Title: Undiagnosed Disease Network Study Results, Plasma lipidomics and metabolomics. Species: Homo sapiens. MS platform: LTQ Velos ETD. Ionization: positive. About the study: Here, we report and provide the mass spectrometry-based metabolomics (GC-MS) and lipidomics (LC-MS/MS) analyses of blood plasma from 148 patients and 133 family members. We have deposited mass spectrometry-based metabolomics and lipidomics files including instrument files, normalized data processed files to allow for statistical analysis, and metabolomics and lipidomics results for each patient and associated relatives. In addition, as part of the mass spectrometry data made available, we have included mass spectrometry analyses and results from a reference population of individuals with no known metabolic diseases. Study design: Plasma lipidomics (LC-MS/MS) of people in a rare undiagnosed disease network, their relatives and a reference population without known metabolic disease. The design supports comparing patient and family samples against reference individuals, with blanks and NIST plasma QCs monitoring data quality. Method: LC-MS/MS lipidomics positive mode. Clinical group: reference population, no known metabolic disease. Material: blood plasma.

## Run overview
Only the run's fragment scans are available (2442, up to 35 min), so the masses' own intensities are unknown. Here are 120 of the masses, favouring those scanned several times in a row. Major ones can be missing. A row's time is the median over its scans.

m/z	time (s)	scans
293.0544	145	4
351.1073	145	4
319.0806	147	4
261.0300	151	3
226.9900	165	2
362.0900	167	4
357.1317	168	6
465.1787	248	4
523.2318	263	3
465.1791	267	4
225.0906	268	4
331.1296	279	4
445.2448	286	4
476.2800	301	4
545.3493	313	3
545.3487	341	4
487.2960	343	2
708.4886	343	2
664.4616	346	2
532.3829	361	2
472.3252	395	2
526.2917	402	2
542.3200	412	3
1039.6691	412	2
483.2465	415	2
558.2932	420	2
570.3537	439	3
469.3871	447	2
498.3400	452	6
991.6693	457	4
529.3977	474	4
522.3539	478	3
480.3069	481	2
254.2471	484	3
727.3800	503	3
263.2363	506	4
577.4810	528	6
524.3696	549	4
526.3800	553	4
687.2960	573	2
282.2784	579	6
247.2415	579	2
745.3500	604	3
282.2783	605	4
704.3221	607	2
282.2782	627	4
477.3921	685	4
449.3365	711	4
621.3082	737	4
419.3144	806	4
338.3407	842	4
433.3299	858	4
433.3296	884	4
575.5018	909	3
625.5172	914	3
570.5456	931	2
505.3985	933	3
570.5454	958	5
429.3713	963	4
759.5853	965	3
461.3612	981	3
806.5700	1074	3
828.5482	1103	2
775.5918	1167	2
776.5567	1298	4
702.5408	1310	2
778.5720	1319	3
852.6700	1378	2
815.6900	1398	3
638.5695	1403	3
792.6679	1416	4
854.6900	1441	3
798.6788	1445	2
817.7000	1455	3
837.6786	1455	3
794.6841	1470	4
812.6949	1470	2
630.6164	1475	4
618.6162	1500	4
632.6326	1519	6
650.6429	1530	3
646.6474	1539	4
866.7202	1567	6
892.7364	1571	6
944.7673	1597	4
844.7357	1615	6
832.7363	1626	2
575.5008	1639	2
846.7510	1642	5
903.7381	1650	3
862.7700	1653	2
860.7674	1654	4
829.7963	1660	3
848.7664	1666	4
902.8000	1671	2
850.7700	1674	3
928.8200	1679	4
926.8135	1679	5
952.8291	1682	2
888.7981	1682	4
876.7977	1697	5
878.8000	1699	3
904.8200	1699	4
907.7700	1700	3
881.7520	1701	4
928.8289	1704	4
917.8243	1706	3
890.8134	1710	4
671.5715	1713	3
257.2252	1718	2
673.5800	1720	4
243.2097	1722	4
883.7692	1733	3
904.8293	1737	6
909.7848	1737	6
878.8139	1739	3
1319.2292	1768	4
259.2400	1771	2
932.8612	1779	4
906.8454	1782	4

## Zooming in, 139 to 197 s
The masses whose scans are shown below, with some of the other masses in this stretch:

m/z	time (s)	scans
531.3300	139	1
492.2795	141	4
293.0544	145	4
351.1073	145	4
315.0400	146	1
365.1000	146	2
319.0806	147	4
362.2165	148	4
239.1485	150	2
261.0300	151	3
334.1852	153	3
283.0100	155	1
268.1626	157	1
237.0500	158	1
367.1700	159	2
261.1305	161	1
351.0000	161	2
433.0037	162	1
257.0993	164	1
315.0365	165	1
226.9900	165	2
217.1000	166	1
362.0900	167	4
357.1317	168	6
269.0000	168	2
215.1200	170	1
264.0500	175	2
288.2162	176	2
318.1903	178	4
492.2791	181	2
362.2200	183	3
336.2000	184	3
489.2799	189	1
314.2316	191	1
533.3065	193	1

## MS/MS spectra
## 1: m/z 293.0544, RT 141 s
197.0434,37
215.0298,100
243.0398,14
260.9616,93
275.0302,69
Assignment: Likely inorganic or metal-containing ion. This scan alone may not settle the call. Estimated probability 0.78.

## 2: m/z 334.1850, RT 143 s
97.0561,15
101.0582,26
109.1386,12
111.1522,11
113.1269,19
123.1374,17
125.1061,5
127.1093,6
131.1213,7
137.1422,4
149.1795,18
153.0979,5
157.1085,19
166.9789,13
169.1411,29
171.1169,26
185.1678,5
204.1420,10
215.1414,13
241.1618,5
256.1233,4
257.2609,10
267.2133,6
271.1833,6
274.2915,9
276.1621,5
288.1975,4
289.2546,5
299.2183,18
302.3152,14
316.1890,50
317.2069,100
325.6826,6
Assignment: Ion formula C15H28NO7+; adduct and structure open. This scan alone may not settle the call. Some main peaks are unassigned, so the spectrum may be mixed.

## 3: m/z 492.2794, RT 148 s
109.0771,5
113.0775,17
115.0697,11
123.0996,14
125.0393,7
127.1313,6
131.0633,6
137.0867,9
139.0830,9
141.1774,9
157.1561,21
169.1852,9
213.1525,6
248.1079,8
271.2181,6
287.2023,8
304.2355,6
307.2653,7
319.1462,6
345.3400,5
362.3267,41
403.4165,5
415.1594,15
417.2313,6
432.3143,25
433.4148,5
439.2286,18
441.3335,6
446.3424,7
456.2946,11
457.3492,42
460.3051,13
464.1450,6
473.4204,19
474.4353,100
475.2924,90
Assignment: Ion formula C23H42NO10+; adduct and structure open. This scan alone may not settle the call.

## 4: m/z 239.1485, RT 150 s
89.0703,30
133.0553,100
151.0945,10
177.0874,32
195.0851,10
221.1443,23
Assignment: Ion formula C10H23O6+; adduct and structure open. This scan alone may not settle the call. Some main peaks are unassigned, so the spectrum may be mixed.

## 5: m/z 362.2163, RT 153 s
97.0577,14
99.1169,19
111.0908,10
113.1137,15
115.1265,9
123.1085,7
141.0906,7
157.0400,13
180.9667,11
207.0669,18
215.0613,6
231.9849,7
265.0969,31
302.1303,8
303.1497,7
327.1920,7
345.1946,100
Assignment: Ion formula C17H32NO7+; adduct and structure open. This scan alone may not settle the call.

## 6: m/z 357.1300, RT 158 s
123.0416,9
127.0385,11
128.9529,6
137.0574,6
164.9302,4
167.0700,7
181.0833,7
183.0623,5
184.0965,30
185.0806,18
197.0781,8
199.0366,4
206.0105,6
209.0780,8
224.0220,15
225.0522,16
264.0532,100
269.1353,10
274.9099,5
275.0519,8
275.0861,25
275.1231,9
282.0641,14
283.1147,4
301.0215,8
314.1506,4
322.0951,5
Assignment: Fragments with one fitting formula: 167.0700 C9H11O3+, 127.0385 C6H7O3+. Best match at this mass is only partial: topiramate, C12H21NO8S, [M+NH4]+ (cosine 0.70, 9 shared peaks).

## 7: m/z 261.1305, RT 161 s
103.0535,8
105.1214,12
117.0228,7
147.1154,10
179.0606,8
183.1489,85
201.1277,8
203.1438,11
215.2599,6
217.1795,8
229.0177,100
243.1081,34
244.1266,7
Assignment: Ion formula C10H22NaO6+; adduct and structure open. This ion alone may not settle the call.

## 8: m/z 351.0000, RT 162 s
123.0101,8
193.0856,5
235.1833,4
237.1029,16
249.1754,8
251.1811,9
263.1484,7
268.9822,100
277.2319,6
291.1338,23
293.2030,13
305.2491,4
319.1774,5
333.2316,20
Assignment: Probably not a sample metabolite as such: salt cluster ion, C8H12O8Na5+. This scan alone may not settle the call. Estimated probability 0.86.

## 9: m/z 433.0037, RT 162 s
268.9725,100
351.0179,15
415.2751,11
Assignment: Likely inorganic or metal-containing ion. This scan alone may not settle the call. Estimated probability 0.75.

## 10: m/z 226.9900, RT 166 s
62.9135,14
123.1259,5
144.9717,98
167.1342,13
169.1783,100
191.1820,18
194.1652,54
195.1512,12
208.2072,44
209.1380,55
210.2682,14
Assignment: Likely inorganic or metal-containing ion. This scan alone may not settle the call. Estimated probability 0.73.

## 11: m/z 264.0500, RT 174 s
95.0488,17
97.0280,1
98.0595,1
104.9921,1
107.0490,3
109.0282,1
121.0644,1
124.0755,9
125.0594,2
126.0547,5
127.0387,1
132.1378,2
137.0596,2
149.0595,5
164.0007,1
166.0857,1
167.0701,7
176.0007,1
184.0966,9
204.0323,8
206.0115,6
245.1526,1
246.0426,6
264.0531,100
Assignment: Tentative composition C9H14NO6S+. Estimated probability 0.75.
Peak assignments: 264.0531: C9H14NO6S+ precursor; 246.0426: C9H12NO5S+ (H2O lost); 206.0115: C6H8NO5S+ (C3H6O lost); 204.0323: C7H10NO4S+ (C2H4O2 lost); 184.0966: C9H14NO3+ (SO3 lost); 176.0007: C5H6NO4S+ (C4H8O2 lost); 167.0701: C9H11O3+ (H3NO3S lost); 166.0857: C9H12NO2+ (H2O4S lost); 164.0007: C4H6NO4S+ (C5H8O2 lost); 137.0596: C8H9O2+ (CH5NO4S lost); 127.0387: C6H7O3+ (C3H7NO3S lost); 126.0547: C6H8NO2+ (C3H6O4S lost); 125.0594: C7H9O2+ (C2H5NO4S lost); 124.0755: C7H10NO+ (C2H4O5S lost); 121.0644: C8H9O+ (CH5NO5S lost); 109.0282: C6H5O2+ (C3H9NO4S lost); 107.0490: C7H7O+ (C2H7NO5S lost); 98.0595: C5H8NO+ (C4H6O5S lost); 97.0280: C5H5O2+ (C4H9NO4S lost); 95.0488: C6H7O+ (C3H7NO5S lost)

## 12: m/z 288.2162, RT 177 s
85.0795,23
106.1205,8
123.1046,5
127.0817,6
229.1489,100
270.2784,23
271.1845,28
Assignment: Tentative composition C15H30NO4+. This scan alone may not settle the call.

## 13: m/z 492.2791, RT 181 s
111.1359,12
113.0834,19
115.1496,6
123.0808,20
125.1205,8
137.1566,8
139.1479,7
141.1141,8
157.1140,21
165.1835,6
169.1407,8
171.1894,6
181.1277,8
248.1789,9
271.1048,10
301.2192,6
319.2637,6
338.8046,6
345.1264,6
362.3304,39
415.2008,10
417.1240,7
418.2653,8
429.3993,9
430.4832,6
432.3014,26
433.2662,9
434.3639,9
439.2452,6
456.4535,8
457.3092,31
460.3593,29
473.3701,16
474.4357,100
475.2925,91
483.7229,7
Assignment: Ion formula C23H42NO10+; adduct and structure open. This scan alone may not settle the call.

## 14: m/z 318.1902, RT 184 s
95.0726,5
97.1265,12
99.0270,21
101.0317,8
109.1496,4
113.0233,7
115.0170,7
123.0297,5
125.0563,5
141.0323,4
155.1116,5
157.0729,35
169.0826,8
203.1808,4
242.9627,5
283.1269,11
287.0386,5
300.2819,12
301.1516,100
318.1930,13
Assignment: Ion formula C15H28NO6+; adduct and structure open. This scan alone may not settle the call.

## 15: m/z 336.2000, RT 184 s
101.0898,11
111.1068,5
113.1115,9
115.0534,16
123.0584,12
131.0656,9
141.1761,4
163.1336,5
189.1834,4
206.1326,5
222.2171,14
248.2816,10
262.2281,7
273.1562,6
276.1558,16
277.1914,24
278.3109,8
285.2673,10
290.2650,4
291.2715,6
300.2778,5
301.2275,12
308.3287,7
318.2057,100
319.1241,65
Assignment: Tentative composition C15H30NO7+. This ion alone may not settle the call.

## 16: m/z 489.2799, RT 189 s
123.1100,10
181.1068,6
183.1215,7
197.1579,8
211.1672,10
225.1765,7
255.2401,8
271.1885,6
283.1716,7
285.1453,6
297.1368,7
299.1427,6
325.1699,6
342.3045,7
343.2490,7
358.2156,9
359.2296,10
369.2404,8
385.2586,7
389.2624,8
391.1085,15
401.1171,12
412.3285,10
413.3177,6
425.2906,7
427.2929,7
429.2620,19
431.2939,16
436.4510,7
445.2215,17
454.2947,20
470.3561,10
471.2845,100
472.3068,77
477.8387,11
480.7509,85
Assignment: Tentative composition C26H42NaO7+. This scan alone may not settle the call.

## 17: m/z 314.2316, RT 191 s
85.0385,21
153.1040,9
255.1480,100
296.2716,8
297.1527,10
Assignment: Tentative composition C17H32NO4+. This scan alone may not settle the call.

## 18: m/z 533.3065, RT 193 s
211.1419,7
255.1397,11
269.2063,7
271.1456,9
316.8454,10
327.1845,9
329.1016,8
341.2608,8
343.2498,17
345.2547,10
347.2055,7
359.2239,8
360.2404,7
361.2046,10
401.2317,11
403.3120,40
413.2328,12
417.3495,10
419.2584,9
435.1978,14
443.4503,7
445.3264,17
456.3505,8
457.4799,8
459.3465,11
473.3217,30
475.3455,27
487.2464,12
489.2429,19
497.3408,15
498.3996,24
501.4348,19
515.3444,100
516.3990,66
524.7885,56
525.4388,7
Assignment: Tentative composition C28H46NaO8+. This scan alone may not settle the call.

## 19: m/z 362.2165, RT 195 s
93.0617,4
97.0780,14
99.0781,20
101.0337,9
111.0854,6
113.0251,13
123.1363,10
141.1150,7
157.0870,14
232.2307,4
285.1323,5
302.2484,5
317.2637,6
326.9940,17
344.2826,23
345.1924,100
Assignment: Ion formula C17H32NO7+; adduct and structure open. This scan alone may not settle the call.

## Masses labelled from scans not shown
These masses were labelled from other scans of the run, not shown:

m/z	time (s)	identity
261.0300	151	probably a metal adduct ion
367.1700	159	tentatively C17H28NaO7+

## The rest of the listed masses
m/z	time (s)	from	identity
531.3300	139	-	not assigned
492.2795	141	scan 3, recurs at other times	probably C23H42NO10+ (perhaps background, or a peak's tail)
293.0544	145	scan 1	probably an inorganic or metal-containing ion
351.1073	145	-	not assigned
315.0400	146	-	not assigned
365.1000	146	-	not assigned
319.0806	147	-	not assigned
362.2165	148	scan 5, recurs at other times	probably C17H32NO7+ (perhaps background, or a peak's tail)
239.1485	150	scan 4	probably C10H23O6+ (the spectrum may be mixed)
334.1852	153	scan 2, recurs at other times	probably C15H28NO7+ (the spectrum may be mixed) (perhaps background, or a peak's tail)
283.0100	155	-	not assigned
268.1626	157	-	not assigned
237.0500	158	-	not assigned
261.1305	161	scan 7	probably C10H22NaO6+
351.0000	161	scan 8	probably a salt cluster ion
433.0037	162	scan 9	probably an inorganic or metal-containing ion
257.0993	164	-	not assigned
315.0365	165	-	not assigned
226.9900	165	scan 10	probably an inorganic or metal-containing ion
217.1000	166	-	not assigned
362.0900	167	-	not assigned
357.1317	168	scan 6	not assigned
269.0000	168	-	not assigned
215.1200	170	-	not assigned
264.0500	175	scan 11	tentatively C9H14NO6S+
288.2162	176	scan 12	tentatively C15H30NO4+
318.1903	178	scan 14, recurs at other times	probably C15H28NO6+ (perhaps background, or a peak's tail)
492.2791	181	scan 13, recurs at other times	probably C23H42NO10+ (perhaps background, or a peak's tail)
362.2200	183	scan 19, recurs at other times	probably C17H32NO7+ (perhaps background, or a peak's tail)
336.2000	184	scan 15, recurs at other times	tentatively C15H30NO7+ (perhaps background, or a peak's tail)
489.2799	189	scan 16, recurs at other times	tentatively C26H42NaO7+ (perhaps background, or a peak's tail)
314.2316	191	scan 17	tentatively C17H32NO4+
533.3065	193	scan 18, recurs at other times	tentatively C28H46NaO8+ (perhaps background, or a peak's tail)